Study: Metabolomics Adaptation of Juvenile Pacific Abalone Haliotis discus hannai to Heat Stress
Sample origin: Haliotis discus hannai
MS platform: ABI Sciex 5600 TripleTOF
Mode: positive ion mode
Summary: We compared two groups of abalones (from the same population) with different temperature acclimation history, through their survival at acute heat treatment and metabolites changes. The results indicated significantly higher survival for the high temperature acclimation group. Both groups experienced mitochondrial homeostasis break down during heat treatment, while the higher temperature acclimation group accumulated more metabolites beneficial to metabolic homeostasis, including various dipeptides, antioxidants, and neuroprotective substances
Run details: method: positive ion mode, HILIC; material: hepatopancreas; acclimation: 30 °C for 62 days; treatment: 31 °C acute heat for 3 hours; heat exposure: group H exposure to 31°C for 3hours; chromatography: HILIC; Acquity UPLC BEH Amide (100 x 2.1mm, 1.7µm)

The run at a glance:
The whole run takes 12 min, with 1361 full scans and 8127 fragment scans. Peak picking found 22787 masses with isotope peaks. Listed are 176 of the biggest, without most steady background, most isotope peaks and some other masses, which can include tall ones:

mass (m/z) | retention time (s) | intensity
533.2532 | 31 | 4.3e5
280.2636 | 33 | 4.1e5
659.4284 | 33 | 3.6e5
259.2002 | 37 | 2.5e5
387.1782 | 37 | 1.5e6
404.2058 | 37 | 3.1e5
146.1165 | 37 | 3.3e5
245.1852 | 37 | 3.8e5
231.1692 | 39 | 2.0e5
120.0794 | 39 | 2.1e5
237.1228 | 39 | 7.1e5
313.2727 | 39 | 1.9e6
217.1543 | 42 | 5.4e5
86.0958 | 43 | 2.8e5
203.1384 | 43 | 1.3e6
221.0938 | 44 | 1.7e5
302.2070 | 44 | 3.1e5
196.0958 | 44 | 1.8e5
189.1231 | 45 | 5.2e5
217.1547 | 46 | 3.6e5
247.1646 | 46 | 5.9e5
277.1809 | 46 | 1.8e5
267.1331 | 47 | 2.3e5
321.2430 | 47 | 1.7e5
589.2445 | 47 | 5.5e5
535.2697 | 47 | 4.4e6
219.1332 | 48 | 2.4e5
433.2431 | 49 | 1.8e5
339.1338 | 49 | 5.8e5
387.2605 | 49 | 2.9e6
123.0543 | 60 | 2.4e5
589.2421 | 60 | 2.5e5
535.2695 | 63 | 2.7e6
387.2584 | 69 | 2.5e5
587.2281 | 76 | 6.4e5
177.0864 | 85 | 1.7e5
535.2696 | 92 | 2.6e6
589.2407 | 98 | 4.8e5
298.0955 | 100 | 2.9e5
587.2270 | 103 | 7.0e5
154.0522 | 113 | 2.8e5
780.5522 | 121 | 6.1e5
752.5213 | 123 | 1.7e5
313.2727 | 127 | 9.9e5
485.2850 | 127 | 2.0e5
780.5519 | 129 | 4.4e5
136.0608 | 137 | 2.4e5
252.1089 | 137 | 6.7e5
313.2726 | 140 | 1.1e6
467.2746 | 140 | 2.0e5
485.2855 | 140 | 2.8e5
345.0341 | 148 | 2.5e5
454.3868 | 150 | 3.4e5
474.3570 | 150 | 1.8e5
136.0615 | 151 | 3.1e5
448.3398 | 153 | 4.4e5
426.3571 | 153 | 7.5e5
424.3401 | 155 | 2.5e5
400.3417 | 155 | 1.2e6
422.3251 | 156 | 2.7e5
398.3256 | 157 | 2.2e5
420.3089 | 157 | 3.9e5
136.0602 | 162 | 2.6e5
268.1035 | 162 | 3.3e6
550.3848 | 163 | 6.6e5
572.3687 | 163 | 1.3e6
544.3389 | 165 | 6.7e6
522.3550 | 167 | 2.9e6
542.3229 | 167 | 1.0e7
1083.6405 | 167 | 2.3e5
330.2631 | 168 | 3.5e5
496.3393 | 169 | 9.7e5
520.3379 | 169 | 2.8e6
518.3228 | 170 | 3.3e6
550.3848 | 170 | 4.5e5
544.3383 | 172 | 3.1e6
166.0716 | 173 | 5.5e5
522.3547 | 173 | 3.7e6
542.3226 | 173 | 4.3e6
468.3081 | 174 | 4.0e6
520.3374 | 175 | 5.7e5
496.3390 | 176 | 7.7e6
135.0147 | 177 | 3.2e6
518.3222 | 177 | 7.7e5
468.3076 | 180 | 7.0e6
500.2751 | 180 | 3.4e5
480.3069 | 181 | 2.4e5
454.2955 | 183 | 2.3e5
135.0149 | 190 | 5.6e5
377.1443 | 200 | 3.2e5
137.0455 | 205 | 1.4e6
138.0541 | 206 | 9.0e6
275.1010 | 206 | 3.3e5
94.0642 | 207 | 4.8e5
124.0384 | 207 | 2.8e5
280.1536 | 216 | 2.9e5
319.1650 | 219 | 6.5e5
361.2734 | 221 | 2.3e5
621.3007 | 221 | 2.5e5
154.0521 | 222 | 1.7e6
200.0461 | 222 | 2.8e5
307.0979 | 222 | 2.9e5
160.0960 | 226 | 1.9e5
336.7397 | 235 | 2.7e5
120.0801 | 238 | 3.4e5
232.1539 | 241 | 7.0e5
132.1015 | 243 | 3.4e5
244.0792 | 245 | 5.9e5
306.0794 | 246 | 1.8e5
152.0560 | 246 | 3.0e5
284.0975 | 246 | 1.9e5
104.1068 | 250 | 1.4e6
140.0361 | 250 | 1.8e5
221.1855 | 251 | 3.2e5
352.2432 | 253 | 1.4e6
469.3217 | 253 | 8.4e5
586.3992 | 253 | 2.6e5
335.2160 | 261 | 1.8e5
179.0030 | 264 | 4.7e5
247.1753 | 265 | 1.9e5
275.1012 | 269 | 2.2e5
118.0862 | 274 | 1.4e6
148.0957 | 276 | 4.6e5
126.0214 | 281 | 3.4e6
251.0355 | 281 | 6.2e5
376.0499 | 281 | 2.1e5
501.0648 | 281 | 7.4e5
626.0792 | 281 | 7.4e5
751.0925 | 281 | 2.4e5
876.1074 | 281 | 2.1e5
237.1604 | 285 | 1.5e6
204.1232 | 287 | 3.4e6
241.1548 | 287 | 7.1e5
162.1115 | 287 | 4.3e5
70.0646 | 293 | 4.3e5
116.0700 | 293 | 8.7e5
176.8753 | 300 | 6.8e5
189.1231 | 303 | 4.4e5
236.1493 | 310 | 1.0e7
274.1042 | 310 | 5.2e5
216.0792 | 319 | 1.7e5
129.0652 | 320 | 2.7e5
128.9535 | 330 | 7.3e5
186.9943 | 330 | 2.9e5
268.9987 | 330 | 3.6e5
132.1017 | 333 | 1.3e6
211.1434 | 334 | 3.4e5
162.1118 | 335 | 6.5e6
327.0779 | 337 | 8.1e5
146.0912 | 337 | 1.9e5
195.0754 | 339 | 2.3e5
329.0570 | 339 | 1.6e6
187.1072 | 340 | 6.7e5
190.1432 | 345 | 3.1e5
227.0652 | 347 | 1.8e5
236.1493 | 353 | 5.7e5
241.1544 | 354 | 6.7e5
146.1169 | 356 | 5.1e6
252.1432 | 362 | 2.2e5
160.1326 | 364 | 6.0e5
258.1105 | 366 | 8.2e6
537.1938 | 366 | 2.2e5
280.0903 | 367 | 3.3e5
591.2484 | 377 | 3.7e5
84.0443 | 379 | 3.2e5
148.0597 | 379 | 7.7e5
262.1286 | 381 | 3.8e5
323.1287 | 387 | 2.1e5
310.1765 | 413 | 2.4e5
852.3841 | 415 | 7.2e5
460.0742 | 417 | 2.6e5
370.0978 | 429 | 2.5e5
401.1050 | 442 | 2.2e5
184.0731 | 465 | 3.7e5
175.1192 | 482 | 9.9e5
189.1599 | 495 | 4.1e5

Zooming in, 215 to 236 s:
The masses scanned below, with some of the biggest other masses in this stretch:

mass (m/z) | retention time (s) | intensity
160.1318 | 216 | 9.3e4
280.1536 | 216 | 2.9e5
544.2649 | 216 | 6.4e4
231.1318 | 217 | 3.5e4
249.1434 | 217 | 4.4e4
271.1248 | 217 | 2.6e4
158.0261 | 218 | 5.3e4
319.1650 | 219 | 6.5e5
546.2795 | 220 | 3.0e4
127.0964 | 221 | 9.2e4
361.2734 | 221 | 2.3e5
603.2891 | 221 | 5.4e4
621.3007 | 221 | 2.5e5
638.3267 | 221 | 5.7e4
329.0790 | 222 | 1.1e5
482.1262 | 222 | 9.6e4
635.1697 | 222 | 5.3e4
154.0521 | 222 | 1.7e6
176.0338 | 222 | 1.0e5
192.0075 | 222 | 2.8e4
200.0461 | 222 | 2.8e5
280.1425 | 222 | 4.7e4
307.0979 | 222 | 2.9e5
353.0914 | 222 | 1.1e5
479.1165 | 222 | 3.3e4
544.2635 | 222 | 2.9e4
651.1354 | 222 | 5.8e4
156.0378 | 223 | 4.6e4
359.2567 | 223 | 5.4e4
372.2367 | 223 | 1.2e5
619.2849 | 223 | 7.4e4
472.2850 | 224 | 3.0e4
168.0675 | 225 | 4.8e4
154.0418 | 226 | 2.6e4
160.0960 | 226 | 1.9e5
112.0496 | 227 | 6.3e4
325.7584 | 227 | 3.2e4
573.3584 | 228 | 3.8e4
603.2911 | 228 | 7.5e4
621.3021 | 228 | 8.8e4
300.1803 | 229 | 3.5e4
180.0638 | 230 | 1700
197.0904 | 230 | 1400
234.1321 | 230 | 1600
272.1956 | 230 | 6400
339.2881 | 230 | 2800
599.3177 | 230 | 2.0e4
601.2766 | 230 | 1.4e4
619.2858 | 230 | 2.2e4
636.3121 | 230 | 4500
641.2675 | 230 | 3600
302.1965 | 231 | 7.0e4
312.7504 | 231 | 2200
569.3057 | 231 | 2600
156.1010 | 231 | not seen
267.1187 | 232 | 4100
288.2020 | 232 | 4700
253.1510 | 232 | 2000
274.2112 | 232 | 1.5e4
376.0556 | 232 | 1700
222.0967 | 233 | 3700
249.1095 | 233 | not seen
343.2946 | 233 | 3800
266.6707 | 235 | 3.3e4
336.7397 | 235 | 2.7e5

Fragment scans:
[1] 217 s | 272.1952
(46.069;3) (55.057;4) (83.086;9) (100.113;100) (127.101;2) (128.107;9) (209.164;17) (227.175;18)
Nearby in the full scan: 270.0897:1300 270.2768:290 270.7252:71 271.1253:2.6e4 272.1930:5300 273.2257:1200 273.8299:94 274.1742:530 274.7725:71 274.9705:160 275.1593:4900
Candidate ion formulas, none certain: C13H26N3O3+, score 0.14. Fragments with one fitting formula: 100.113 C6H14N+, 83.086 C6H11+.

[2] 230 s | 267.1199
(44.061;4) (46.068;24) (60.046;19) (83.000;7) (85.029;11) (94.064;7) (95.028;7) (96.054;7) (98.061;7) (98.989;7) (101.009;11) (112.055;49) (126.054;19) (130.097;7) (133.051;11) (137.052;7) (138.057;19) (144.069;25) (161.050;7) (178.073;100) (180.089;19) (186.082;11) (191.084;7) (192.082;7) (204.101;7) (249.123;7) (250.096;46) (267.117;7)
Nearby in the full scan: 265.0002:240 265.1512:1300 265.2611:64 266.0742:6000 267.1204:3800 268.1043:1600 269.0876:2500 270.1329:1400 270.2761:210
Losses from the precursor: NH3 to 250.096. Fragments with one fitting formula: 60.046 C2H6NO+.

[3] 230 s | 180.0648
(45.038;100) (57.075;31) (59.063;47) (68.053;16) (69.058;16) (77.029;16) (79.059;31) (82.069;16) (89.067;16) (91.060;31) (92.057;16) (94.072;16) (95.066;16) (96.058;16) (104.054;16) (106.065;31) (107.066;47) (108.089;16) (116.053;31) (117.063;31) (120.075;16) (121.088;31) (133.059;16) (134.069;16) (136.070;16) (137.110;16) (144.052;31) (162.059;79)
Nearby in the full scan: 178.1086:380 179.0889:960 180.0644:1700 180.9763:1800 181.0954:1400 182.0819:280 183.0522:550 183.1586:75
Tentative composition C9H10NO3+. Much of the strong signal is not assigned to this ion.

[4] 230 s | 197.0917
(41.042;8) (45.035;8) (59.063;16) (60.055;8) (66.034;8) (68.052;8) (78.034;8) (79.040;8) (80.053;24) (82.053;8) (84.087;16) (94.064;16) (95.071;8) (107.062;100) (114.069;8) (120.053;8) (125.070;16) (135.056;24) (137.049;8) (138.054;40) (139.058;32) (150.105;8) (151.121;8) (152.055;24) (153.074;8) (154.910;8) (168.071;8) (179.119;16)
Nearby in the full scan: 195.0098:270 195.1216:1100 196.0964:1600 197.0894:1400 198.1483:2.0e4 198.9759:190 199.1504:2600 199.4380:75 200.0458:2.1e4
Tentative composition C9H13N2O3+.

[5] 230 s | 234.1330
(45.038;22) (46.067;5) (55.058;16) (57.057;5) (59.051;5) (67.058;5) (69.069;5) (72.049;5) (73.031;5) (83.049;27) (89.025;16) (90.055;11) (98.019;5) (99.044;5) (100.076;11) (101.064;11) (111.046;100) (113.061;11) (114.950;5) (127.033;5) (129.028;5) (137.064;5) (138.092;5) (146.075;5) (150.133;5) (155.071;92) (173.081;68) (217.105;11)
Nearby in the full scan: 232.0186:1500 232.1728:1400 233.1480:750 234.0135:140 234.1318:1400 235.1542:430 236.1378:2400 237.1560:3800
Tentative composition C10H20NO5+. (p = 0.83).
Annotated peaks: 173.081 C8H13O4+ (C2H7NO lost) | 155.071 C8H11O3+ | 138.092 C8H12NO+ | 113.061 C6H9O2+ (C4H11NO3 lost) | 111.046 C6H7O2+ | 100.076 C5H10NO+ (C5H10O4 lost) | 99.044 C5H7O2+ (C5H13NO3 lost) | 90.055 C3H8NO2+ (C7H12O3 lost) | 89.025 C3H5O3+ (C7H15NO2 lost) | 83.049 C5H7O+ (C5H13NO4 lost) | 69.069 C5H9+ (C5H11NO5 lost) | 59.051 C3H7O+ (C7H13NO4 lost) | 46.067 C2H8N+ (C8H12O5 lost)
Structure candidates for C10H16O5 [M+NH4]+, most likely first: Lactone G (AA-DEG), O=C1CCCCC(=O)OCCOCCO1, p=0.15 | other, p=0.85

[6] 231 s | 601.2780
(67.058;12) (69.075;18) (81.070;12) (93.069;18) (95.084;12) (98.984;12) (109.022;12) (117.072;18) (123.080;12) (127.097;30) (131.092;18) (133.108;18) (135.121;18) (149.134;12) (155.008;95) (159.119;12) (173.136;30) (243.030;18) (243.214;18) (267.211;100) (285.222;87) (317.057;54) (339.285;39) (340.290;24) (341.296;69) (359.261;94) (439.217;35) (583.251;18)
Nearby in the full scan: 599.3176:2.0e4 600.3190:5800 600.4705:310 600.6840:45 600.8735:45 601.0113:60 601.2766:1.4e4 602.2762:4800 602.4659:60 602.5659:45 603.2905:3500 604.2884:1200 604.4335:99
Fragments with one fitting formula: 159.119 C12H15+, 149.134 C11H17+.

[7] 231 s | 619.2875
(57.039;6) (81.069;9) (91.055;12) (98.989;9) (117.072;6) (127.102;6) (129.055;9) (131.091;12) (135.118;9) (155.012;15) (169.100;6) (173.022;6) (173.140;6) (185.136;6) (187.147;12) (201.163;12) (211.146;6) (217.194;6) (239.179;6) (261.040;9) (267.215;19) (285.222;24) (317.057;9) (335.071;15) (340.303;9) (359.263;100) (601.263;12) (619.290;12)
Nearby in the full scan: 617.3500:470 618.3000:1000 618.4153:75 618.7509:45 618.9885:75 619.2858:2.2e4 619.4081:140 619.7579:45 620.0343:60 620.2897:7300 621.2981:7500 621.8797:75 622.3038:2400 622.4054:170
Probably LPI 20:5, C29H47O12P, as [M+H]+. This scan alone may not settle the call. (p = 0.75).
Annotated peaks: 619.290 C29H48O12P+ (precursor) | 359.263 C23H35O3+ | 285.222 C20H29O+ | 267.215 C20H27+ | 211.146 C9H24O3P+ | 173.022 C3H10O6P+ | 169.100 C6H18O3P+ | 155.012 C3H8O5P+ | 135.118 C10H15+ | 129.055 C6H9O3+ | 117.072 C9H9+ | 91.055 C7H7+ | 81.069 C6H9+

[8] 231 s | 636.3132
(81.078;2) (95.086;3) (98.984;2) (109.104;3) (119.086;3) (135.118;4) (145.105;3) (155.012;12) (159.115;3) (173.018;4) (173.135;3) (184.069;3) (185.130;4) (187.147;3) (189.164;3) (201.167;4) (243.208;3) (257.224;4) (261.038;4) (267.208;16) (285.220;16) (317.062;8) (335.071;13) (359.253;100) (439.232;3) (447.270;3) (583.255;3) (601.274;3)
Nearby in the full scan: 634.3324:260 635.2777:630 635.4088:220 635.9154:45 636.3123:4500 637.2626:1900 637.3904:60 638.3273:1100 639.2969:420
Appears at about the same time as scan 7, and the two masses fit one molecule, C29H47O12P, as [M+H]+ there and [M+NH4]+ here. Probably LPI 20:5, C29H47O12P, as [M+NH4]+. (p = 0.83).
Annotated peaks: 267.208 C13H32O3P+ | 201.167 C15H21+ | 155.012 C3H8O5P+ | 135.118 C10H15+

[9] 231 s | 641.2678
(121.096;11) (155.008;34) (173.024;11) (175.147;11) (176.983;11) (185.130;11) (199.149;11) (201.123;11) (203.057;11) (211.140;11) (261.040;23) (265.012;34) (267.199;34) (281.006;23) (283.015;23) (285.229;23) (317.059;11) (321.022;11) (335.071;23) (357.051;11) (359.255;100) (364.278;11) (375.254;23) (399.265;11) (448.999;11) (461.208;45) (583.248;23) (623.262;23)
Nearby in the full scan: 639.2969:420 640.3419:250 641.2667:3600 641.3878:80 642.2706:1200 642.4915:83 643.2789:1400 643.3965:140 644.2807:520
Comes out with scan 7, and together they fit one molecule, C29H47O12P, as [M+H]+ there and [M+Na]+ here. Without that clue: Losses from the precursor: H2O to 623.262, C6H12O6 to 461.208.

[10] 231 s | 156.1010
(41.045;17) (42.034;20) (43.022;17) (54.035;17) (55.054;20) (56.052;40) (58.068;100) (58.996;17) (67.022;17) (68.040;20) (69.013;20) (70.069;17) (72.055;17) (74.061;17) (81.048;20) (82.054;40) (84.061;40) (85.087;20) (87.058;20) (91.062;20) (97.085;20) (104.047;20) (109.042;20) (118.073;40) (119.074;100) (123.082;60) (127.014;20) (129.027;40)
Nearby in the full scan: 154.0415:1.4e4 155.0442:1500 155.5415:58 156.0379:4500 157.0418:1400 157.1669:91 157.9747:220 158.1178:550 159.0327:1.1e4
Tentative composition C8H14NO2+. Much of the strong signal is not assigned to this ion.

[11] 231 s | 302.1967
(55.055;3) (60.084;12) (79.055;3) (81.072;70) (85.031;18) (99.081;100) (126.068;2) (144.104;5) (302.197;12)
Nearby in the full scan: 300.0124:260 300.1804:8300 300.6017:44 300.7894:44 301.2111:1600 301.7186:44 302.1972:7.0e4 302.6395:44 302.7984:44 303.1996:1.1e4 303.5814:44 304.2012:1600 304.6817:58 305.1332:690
Composition C15H28NO5+; not identified further. (p = 1.00).
Annotated peaks: 302.197 C15H28NO5+ (precursor) | 144.104 C7H14NO2+ (C8H14O3 lost) | 99.081 C6H11O+ | 81.072 C6H9+

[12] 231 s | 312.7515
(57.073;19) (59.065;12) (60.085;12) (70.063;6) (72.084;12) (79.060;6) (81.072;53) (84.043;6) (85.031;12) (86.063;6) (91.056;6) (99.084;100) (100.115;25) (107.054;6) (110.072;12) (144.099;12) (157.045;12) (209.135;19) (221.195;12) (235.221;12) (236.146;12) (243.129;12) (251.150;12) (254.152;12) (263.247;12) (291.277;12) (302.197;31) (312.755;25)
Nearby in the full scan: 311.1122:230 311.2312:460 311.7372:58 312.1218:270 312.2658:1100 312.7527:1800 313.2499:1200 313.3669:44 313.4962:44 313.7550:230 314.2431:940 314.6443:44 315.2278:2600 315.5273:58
Fragments with one fitting formula: 81.072 C6H9+. The spectrum may be mixed.

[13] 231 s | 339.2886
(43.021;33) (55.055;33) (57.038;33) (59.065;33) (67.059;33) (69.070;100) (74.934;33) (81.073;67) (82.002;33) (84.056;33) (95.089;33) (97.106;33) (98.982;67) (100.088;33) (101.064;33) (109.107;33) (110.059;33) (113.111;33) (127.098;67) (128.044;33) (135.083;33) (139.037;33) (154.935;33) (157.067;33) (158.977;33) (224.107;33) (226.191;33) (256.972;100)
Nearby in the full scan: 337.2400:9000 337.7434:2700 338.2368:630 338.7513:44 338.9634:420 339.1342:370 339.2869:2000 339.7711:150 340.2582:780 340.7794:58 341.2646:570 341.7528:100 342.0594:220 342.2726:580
Tentative composition C21H39O3+. Much of the strong signal is not assigned to this ion.

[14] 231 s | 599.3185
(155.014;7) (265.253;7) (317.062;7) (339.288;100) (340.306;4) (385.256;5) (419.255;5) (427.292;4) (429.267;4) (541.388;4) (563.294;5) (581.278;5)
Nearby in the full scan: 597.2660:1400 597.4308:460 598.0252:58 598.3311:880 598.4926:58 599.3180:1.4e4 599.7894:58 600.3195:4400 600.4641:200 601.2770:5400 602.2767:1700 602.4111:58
Tentative composition C27H52O12P+.

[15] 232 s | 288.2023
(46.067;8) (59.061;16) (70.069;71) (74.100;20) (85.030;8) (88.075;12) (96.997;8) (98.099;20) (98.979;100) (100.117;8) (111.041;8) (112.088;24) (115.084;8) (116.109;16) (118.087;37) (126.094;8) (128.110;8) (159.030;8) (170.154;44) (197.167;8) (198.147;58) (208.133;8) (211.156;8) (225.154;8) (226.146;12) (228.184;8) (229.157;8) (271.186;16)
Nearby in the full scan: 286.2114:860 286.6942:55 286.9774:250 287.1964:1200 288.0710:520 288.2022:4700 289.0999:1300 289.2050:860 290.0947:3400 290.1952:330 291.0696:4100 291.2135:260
Fragments with one fitting formula: 126.094 C7H12NO+, 118.087 C5H12NO2+, 98.099 C6H12N+, 85.030 C4H5O2+, 59.061 C2H7N2+, 46.067 C2H8N+.

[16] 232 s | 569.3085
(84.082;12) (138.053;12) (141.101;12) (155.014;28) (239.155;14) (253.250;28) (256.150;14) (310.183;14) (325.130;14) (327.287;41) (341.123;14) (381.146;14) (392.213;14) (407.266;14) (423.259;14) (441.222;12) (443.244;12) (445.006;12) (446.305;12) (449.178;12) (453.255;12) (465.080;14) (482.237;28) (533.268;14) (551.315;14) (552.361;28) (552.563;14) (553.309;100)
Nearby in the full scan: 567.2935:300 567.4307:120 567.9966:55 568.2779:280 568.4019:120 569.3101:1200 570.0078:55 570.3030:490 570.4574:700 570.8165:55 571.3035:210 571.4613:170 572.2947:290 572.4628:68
Losses from the precursor: C6H10O4 to 423.259. Fragments with one fitting formula: 84.082 C5H10N+.

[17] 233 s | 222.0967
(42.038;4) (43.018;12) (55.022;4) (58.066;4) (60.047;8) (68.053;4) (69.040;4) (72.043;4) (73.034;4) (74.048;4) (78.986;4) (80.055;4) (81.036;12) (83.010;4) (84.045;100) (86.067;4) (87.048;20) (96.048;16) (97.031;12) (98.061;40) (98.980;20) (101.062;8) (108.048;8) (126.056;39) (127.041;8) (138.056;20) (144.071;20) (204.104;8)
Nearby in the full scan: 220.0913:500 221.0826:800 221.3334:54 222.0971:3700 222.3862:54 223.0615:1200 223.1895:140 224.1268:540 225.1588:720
Tentative composition C8H16NO6+. The call may need more than this one scan. (p = 0.55).
Annotated peaks: 138.056 C7H8NO2+ | 127.041 C6H7O3+ | 126.056 C6H8NO2+ | 101.062 C5H9O2+ (C3H7NO4 lost) | 98.061 C5H8NO+ (C3H8O5 lost) | 84.045 C4H6NO+ (C4H10O5 lost) | 43.018 C2H3O+ (C6H13NO5 lost)
Structure candidates for C8H15NO6 [M+H]+, most likely first: N-acetylglucosamine, CC(=O)NC1C(O)OC(CO)C(O)C1O, p=0.17 | N-Acetyl-D-Mannosamine, CC(=O)NC(C=O)C(O)C(O)C(O)CO, p=0.05 | other, p=0.78

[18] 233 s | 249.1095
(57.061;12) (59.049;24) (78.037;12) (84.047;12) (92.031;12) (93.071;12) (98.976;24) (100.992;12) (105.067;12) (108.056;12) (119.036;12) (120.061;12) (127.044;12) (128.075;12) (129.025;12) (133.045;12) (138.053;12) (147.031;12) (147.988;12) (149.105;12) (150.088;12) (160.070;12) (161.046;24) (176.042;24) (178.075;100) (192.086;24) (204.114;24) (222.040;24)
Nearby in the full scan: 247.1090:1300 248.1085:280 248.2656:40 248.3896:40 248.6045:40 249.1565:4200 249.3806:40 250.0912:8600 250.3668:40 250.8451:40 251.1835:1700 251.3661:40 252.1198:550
Fragments with one fitting formula: 93.071 C7H9+, 59.049 C3H7O+.

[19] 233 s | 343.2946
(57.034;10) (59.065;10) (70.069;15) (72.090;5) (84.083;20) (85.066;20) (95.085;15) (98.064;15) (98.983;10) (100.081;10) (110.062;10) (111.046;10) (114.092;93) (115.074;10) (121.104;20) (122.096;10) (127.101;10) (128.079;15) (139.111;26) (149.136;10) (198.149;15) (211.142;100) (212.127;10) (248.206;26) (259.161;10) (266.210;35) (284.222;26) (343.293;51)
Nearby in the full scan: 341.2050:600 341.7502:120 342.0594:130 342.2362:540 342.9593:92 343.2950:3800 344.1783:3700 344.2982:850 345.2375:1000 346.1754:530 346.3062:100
Fragments with one fitting formula: 84.083 C5H10N+, 57.034 C3H5O+. Often a marker: 84.083 (lysine or pipecolate immonium); isomers are possible.

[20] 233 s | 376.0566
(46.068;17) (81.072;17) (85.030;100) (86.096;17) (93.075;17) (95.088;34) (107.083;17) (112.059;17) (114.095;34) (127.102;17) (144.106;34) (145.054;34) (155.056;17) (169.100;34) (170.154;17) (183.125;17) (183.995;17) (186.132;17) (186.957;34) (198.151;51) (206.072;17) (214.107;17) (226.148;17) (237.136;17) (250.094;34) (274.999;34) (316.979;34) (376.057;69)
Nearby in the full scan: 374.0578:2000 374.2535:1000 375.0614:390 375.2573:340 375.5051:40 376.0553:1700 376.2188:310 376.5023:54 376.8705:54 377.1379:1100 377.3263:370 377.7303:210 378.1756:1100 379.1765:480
Fragments with one fitting formula: 86.096 C5H12N+, 85.030 C4H5O2+, 81.072 C6H9+. Often a marker: 86.096 (leucine or isoleucine immonium); isomers are possible.

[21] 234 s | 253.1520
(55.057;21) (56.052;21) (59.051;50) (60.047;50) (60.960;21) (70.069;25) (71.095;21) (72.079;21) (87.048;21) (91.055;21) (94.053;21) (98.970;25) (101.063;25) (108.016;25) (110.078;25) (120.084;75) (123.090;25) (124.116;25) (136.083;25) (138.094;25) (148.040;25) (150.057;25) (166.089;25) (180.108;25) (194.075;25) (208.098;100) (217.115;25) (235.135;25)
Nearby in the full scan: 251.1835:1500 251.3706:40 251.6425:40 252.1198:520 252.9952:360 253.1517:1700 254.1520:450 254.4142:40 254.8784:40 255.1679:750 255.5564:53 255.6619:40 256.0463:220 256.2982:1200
Losses from the precursor: C2H7N to 208.098. Fragments with one fitting formula: 59.051 C3H7O+.

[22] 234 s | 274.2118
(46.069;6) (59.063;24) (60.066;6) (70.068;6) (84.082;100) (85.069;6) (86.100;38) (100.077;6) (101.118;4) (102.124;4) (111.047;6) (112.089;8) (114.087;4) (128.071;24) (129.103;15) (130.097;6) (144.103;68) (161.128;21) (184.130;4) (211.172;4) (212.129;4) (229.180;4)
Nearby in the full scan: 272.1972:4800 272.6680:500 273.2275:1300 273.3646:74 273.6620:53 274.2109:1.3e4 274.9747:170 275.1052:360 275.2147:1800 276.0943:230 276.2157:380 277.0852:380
Likely formula C13H27N3O3 ([M+H]+, ion C13H28N3O3+). (p = 0.79). Class: Carboxylic acids and derivatives.
Annotated peaks: 161.128 C7H17N2O2+ (C6H11NO lost) | 144.103 C7H14NO2+ (C6H14N2O lost) | 129.103 C6H13N2O+ (C7H15NO2 lost) | 128.071 C6H10NO2+ (C7H18N2O lost) | 100.077 C5H10NO+ (C8H18N2O2 lost) | 84.082 C5H10N+ (C8H18N2O3 lost)

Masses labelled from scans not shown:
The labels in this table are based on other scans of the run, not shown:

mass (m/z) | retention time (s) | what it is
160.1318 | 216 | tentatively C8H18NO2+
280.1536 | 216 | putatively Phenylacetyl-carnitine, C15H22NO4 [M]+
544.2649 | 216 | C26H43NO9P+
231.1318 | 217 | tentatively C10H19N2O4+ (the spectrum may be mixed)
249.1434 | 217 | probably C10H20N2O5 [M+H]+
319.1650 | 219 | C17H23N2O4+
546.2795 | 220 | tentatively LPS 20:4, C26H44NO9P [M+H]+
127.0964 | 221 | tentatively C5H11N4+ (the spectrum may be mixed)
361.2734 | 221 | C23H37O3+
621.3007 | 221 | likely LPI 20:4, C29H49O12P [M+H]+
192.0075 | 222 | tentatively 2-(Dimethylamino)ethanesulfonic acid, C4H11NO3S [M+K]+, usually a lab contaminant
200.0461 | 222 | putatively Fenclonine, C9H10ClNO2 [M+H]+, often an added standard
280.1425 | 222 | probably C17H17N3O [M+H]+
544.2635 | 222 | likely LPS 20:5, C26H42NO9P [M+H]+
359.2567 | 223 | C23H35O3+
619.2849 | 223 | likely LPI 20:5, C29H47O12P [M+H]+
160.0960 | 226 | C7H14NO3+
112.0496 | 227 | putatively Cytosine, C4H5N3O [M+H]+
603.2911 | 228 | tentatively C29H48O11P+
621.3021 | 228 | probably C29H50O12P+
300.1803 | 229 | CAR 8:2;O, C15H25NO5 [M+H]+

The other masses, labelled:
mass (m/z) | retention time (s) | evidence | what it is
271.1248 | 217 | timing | probably [M+Na]+ of the molecule that gives 249.1434 (C10H20N2O5)
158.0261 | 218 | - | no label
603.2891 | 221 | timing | probably [M+H-H2O]+ of the molecule that gives 621.3007 (likely LPI 20:4)
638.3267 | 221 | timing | probably [M+NH4]+ of the molecule that gives 621.3007 (likely LPI 20:4)
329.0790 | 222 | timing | probably [2M+Na]+ of the molecule that gives 192.0075 (tentatively 2-(Dimethylamino)ethanesulfonic acid), usually a lab contaminant
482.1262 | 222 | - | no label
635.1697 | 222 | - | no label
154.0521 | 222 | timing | probably [M+H]+ of the molecule that gives 192.0075 (tentatively 2-(Dimethylamino)ethanesulfonic acid), usually a lab contaminant
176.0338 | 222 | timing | probably [M+Na]+ of the molecule that gives 192.0075 (tentatively 2-(Dimethylamino)ethanesulfonic acid), usually a lab contaminant
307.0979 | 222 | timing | probably [2M+H]+ of the molecule that gives 192.0075 (tentatively 2-(Dimethylamino)ethanesulfonic acid), usually a lab contaminant
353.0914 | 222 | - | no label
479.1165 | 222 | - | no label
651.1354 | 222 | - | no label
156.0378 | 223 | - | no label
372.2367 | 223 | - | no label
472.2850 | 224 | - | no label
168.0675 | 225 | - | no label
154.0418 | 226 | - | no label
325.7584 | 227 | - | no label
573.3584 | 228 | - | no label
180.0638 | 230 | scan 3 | tentatively C9H10NO3+ (the spectrum may be mixed)
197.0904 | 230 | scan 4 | tentatively C9H13N2O3+
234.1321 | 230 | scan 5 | tentatively C10H20NO5+
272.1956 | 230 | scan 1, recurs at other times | no label (perhaps background, or a peak's tail)
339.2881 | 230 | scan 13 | tentatively C21H39O3+ (the spectrum may be mixed)
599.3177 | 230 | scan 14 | tentatively C27H52O12P+
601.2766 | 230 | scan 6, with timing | probably [M+H-H2O]+ of the molecule that gives 619.2858 (likely LPI 20:5)
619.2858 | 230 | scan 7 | likely LPI 20:5, C29H47O12P [M+H]+
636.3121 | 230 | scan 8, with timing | probably [M+NH4]+ of the molecule that gives 619.2858 (likely LPI 20:5)
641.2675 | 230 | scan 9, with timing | probably [M+Na]+ of the molecule that gives 619.2858 (likely LPI 20:5)
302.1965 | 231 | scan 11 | C15H28NO5+
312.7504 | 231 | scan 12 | no label
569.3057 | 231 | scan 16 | no label
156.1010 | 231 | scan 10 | tentatively C8H14NO2+ (the spectrum may be mixed) (not in the survey scan, so doubtful)
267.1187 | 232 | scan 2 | no label
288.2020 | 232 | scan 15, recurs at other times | no label (perhaps background, or a peak's tail)
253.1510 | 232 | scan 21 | no label
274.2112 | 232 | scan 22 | probably C13H27N3O3 [M+H]+
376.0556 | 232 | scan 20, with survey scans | probably an isotope peak of 374.0589
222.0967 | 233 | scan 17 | tentatively C8H16NO6+
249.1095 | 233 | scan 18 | no label
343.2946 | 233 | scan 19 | no label
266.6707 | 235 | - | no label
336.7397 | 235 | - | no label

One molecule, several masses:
- At 217 s, 2 masses probably come from one molecule, C10H20N2O5: 249.1434 [M+H]+ and 271.1248 [M+Na]+.
- At 221 s, 3 masses probably come from one molecule, likely LPI 20:4 (C29H49O12P): 621.3007 [M+H]+, 638.3267 [M+NH4]+ and 603.2891 [M+H-H2O]+.
- At 222 s, 5 masses probably come from one molecule, tentatively 2-(Dimethylamino)ethanesulfonic acid (C4H11NO3S), usually a lab contaminant: 192.0075 [M+K]+, 154.0521 [M+H]+, 176.0338 [M+Na]+, 307.0979 [2M+H]+ and 329.0790 [2M+Na]+.
- At 230 s, 4 masses probably come from one molecule, likely LPI 20:5 (C29H47O12P): 619.2858 [M+H]+, 641.2675 [M+Na]+, 636.3121 [M+NH4]+ and 601.2766 [M+H-H2O]+.